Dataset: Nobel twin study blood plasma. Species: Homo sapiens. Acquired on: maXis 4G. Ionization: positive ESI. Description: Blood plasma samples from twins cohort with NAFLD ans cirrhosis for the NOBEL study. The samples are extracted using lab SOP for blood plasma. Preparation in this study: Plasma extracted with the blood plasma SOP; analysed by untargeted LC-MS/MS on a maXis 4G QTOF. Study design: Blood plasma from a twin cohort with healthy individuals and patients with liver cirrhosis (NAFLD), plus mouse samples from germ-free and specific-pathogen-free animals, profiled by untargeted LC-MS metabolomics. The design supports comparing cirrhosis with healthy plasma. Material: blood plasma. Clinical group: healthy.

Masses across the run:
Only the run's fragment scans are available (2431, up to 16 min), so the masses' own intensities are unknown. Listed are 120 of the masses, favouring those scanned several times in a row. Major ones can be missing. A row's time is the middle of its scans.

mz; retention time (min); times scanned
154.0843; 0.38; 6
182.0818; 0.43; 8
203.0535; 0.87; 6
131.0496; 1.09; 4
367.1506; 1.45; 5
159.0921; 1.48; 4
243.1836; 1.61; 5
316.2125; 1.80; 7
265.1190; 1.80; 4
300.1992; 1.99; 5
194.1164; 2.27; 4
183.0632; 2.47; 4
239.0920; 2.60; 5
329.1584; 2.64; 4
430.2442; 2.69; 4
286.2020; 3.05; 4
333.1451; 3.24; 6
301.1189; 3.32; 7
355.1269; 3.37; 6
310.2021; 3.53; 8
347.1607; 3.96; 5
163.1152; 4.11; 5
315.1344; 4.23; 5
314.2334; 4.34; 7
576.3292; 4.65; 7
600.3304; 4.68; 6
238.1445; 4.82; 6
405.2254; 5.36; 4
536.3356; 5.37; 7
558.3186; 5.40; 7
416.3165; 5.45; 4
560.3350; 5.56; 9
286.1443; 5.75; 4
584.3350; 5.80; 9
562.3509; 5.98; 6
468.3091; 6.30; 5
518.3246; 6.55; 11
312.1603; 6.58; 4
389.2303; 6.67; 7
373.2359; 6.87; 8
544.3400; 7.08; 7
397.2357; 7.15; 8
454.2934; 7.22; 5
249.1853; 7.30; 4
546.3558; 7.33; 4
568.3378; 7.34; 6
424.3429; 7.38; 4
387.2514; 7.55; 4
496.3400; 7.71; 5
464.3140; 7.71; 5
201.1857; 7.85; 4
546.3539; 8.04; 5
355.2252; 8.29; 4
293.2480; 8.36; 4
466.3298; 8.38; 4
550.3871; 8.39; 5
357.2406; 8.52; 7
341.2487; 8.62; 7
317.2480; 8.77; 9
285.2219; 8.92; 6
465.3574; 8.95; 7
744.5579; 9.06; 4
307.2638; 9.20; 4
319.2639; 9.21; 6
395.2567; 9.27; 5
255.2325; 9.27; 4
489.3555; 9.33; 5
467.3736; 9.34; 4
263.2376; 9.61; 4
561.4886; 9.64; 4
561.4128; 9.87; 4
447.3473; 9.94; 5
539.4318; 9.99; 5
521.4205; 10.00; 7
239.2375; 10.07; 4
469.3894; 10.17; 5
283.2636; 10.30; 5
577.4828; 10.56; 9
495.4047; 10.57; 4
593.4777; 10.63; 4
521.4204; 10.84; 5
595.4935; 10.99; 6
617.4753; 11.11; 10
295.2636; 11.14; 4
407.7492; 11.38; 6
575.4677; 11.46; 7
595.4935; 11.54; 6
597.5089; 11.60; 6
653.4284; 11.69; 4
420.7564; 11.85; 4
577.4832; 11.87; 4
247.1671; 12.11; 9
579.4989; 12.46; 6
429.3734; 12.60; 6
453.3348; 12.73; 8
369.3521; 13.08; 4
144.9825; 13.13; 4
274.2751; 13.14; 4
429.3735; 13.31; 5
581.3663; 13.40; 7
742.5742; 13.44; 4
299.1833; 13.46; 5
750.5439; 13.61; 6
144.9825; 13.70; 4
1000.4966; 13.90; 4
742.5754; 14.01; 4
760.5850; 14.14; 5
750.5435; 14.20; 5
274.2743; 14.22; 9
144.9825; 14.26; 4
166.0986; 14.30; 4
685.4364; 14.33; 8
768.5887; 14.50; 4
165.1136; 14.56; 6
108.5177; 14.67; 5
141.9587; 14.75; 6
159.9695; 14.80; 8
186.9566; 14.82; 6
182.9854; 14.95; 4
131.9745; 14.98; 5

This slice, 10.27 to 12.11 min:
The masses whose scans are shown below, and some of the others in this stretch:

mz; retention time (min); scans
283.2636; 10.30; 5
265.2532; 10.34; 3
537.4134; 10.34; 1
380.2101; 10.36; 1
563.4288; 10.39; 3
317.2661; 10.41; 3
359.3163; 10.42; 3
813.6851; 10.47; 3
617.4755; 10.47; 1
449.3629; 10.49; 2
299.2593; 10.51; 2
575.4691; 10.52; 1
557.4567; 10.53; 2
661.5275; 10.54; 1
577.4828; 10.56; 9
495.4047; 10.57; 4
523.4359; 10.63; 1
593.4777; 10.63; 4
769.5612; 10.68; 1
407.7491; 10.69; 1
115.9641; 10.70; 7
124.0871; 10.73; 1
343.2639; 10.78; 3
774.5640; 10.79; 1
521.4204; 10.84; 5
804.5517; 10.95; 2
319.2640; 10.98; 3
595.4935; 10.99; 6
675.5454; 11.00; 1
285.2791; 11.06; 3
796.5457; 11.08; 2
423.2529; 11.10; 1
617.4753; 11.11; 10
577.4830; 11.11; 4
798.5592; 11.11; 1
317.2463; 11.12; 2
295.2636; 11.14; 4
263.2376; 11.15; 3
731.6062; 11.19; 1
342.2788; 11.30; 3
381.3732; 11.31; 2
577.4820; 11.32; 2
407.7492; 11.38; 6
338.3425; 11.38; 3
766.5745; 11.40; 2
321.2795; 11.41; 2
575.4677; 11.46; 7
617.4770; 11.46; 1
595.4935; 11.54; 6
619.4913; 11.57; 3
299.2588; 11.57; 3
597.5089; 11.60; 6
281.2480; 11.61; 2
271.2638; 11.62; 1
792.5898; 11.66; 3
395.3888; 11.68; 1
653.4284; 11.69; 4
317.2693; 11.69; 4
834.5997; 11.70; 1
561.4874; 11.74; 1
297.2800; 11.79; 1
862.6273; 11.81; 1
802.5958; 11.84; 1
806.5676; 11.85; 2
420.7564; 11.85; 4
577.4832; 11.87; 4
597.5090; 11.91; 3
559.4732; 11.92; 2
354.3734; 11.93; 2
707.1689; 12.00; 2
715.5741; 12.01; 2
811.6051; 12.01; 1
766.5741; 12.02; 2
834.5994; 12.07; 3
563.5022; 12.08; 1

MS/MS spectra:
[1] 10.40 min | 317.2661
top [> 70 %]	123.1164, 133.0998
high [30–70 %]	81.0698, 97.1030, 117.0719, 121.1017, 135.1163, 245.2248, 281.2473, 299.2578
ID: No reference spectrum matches. No formula scored well. Fragments with one fitting formula: 81.0698 C6H9+.

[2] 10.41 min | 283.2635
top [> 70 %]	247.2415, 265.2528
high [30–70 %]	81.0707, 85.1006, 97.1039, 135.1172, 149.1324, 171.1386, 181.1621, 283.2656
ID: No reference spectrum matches. Ranked ion formulas (unconfirmed): C18H35O2+ 0.94. If right, neutral C18H34O2, [M+H]+. Under C18H35O2+: fragments: 265.2528 C18H33O+, 247.2415 C18H31+, 171.1386 C10H19O2+, 149.1324 C11H17+, 135.1172 C10H15+, 85.1006 C6H13+, 81.0707 C6H9+. Precursor loses H2O to 265.2528, 2 H2O to 247.2415.

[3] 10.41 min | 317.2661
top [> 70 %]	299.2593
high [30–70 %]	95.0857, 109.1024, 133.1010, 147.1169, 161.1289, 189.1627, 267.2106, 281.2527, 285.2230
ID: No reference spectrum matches. No formula scored well. Fragments with one fitting formula: 95.0857 C7H11+.

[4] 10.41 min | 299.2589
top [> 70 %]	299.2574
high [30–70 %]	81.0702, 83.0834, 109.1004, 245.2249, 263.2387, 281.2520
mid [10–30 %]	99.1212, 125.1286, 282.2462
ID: Ion formula C18H35O3+; adduct and structure open.

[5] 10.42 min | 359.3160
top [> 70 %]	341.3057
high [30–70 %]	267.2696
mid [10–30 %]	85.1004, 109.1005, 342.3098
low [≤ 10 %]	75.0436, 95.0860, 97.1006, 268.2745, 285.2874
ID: A weak lead: MG 18:0, C21H42O4, [M+H]+. This scan alone may not settle the call. Confidence 0.52.
Assigned peaks: 75.0436 C3H7O2+; 85.1004 C6H13+; 95.0860 C7H11+; 97.1006 C7H13+; 109.1005 C8H13+; 267.2696 C18H35O+ (C3H8O3 lost); 341.3057 C21H41O3+ (H2O lost)

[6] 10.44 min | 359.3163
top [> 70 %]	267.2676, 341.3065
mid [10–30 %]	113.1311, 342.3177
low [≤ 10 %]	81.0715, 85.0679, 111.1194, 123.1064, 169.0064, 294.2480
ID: Probably MG 18:0, C21H42O4, as [M+H]+. Confidence 0.74.
Assigned peaks: 267.2676 C18H35O+ (C3H8O3 lost); 341.3065 C21H41O3+ (H2O lost)

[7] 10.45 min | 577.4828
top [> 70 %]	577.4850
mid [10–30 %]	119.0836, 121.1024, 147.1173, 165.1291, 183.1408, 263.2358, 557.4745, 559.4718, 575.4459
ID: Best ion formula, uncertain: C36H65O5+.

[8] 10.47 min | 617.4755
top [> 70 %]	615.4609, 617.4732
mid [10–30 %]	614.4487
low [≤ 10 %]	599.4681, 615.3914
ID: Best ion formula, uncertain: C36H66NaO6+. This scan alone may not settle the call.

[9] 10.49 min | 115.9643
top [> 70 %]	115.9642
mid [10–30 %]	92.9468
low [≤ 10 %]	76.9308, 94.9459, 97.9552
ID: Reads as inorganic or metal-containing ion. Confidence 0.65.

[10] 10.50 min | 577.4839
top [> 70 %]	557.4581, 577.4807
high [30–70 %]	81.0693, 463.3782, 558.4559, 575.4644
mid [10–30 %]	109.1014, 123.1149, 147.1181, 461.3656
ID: Best ion formula, uncertain: C36H65O5+.

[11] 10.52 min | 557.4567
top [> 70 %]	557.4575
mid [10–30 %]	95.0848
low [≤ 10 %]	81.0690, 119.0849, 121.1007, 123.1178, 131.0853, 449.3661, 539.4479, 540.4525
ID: Best ion formula, uncertain: C36H61O4+. Confidence 0.66.
Assigned peaks: 95.0848 C7H11+; 119.0849 C9H11+; 121.1007 C9H13+; 123.1178 C9H15+; 131.0853 C10H11+; 539.4479 C36H59O3+ (H2O lost); 540.4525 C36H60O3+•; 557.4575 precursor

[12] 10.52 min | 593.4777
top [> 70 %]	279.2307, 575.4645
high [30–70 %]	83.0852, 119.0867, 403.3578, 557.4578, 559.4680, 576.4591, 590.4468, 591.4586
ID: Best ion formula, uncertain: C36H65O6+.

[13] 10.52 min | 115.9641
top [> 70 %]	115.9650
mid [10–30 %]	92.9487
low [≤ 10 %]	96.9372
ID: Reads as inorganic or metal-containing ion. This scan alone may not settle the call. Confidence 0.78.

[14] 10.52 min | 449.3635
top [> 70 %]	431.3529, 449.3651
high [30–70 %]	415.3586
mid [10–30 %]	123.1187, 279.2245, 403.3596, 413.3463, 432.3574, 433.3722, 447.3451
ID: Ion formula C28H49O4+; adduct and structure open.

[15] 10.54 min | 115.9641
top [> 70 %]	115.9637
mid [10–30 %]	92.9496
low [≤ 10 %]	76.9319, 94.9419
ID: Reads as inorganic or metal-containing ion. This scan alone may not settle the call. Confidence 0.78.

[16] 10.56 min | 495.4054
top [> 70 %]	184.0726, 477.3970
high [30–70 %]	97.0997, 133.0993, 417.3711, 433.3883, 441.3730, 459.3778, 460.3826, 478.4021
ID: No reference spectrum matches. No formula scored well. Precursor loses H2O to 477.3970, 3 H2O to 441.3730.

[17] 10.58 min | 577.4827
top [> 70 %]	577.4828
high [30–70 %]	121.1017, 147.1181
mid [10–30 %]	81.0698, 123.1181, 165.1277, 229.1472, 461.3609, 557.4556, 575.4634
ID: Best ion formula, uncertain: C36H65O5+.

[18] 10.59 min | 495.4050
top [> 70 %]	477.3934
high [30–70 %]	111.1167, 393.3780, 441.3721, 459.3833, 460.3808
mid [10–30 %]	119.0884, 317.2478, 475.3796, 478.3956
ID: Best ion formula, uncertain: C30H55O5+.

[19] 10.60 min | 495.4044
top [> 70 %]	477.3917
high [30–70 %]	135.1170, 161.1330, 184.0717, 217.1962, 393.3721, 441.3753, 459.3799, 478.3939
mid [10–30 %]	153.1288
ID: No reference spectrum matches. No formula scored well. Fragments with one fitting formula: 161.1330 C12H17+, 135.1170 C10H15+.

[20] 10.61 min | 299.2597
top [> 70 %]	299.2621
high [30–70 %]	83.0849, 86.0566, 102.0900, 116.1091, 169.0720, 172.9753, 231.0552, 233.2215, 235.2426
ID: Best ion formula, uncertain: C18H35O3+. This scan alone may not settle the call.

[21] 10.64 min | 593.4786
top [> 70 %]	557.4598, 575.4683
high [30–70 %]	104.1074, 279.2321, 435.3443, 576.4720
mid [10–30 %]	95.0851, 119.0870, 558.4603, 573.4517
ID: Ion formula C36H65O6+; adduct and structure open. This scan alone may not settle the call.

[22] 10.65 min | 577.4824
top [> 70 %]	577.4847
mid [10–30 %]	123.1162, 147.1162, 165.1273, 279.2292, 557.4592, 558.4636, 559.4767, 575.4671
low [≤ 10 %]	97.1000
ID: Best ion formula, uncertain: C36H65O5+.

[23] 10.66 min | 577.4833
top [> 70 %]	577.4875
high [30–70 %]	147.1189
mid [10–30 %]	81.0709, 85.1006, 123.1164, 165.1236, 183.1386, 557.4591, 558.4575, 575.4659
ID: Best ion formula, uncertain: C36H65O5+.

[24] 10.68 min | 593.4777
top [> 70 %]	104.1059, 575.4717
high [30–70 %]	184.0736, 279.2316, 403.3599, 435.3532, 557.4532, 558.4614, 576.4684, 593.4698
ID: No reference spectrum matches. No formula scored well.

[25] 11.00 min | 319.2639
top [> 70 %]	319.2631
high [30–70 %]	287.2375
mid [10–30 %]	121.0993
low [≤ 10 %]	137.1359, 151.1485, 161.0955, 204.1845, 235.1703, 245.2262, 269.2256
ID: Ion formula C21H35O2+; adduct and structure open. Confidence 0.99.
Assigned peaks: 151.1485 C11H19+; 161.0955 C11H13O+; 235.1703 C15H23O2+ (C6H12 lost); 245.2262 C18H29+ (C3H6O2 lost); 269.2256 C20H29+; 287.2375 C20H31O+ (CH4O lost); 319.2631 precursor

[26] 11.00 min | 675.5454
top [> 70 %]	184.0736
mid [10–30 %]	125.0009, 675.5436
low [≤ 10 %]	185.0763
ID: [M+H]+ of SM 32:1;O2, C37H75N2O6P (rule-based lipid annotation).
Assigned peaks: 125.0009 C2H6O4P+; 184.0736 C5H15NO4P+; 675.5436 precursor

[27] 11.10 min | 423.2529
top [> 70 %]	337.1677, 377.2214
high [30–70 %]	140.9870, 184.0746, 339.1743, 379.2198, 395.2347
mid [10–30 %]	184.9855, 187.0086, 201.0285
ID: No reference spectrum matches. No formula scored well.

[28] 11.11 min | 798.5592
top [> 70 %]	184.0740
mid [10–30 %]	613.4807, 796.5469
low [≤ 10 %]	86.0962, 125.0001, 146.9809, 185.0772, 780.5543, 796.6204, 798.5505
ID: Best ion formula, uncertain: C42H82NNaO9P+. This ion alone may not settle the call. Confidence 0.52.
Assigned peaks: 86.0962 C5H12N+; 780.5543 C42H80NNaO8P+ (H2O lost)

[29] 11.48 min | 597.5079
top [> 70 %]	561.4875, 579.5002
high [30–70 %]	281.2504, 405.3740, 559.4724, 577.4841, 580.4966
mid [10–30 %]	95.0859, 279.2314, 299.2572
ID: Best ion formula, uncertain: C36H69O6+. Confidence 0.76.
Assigned peaks: 95.0859 C7H11+; 279.2314 C18H31O2+; 299.2572 C18H35O3+; 405.3740 C27H49O2+; 561.4875 C36H65O4+ (2 H2O lost); 579.5002 C36H67O5+ (H2O lost)

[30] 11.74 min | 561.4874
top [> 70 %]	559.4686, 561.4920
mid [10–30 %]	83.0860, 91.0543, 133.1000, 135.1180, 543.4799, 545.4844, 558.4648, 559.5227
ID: Best ion formula, uncertain: C36H65O4+. This scan alone may not settle the call.

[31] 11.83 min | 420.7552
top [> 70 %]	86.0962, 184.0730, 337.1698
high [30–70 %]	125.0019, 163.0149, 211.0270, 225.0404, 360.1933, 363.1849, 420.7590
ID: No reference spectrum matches. No formula scored well. Fragments with one fitting formula: 86.0962 C5H12N+.

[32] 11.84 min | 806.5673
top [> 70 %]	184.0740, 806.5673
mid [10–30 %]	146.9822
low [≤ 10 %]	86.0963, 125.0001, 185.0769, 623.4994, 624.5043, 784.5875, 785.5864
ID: Likely formula C46H80NO8P ([M+H]+, ion C46H81NO8P+). Confidence 0.88.
Assigned peaks: 86.0963 C5H12N+; 125.0001 C2H6O4P+; 184.0740 C5H15NO4P+

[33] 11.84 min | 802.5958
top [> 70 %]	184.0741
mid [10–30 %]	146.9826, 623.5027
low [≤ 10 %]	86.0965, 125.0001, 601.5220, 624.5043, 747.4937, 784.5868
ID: Likely formula C44H84NO9P ([M+H]+, ion C44H85NO9P+). Confidence 0.89.
Assigned peaks: 86.0965 C5H12N+; 125.0001 C2H6O4P+; 184.0741 C5H15NO4P+; 601.5220 C39H69O4+; 784.5868 C44H83NO8P+ (H2O lost)

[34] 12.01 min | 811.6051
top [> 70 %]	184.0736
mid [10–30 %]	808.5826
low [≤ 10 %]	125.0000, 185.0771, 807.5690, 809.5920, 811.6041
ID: Lipid PC 38:4 (C46H84NO8P, [M+H]+); chains and positions are not fixed. What was isolated is the M+1 isotope of that ion. Confidence 0.90.

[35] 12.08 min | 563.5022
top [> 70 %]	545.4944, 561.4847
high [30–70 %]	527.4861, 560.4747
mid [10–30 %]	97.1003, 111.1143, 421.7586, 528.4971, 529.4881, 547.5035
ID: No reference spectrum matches. No formula scored well.

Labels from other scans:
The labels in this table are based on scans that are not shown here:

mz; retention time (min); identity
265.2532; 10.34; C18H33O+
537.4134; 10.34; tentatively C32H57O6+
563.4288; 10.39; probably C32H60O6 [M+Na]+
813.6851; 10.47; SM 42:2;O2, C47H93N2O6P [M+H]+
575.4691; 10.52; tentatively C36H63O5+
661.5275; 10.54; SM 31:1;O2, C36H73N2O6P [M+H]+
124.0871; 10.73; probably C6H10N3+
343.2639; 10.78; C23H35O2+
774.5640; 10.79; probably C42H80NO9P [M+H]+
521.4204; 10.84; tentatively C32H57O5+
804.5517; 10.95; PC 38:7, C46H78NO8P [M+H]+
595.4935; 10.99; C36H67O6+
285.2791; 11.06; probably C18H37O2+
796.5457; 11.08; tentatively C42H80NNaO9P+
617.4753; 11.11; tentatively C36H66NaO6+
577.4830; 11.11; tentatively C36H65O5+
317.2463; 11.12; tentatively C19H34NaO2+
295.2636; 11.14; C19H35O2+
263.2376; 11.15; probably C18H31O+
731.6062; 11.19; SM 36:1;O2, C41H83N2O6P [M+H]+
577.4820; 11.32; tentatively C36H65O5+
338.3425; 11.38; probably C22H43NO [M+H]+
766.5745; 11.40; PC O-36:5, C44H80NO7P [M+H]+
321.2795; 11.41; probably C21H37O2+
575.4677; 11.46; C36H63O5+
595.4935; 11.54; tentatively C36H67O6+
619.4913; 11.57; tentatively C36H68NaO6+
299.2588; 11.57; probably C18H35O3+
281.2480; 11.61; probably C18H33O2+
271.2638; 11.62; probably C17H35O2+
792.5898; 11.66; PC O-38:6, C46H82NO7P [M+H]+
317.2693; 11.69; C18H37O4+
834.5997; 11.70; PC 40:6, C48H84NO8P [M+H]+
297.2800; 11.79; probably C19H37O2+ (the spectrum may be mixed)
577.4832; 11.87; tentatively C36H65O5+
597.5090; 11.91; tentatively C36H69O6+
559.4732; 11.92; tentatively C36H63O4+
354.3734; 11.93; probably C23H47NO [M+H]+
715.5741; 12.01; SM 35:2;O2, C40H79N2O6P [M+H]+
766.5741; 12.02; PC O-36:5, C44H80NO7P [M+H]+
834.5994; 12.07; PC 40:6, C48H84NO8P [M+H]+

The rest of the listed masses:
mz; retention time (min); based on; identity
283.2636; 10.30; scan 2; no label
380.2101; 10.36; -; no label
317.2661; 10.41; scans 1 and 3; no label
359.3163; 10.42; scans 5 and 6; likely MG 18:0, C21H42O4 [M+H]+
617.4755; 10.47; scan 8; tentatively C36H66NaO6+
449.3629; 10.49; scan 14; probably C28H49O4+
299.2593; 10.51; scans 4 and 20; probably C18H35O3+
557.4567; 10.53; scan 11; tentatively C36H61O4+
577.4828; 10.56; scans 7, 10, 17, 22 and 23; tentatively C36H65O5+
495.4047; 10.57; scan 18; tentatively C30H55O5+
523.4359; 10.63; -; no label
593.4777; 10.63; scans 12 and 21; tentatively C36H65O6+
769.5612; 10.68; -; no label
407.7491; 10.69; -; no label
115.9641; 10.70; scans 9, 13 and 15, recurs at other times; probably an inorganic or metal-containing ion (perhaps background, or a peak's tail)
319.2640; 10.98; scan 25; C21H35O2+
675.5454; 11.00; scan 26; SM 32:1;O2, C37H75N2O6P [M+H]+
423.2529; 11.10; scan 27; no label
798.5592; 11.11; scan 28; tentatively C42H82NNaO9P+
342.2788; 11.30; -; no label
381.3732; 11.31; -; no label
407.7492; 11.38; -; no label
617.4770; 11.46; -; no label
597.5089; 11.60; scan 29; tentatively C36H69O6+
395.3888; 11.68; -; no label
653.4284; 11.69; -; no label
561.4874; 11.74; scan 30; tentatively C36H65O4+
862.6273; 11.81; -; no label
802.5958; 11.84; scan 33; probably C44H84NO9P [M+H]+
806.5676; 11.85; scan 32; probably C46H80NO8P [M+H]+
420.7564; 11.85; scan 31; no label
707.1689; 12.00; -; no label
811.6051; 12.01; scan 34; perhaps an isotope peak of C46H85NO8P+
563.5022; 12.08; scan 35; no label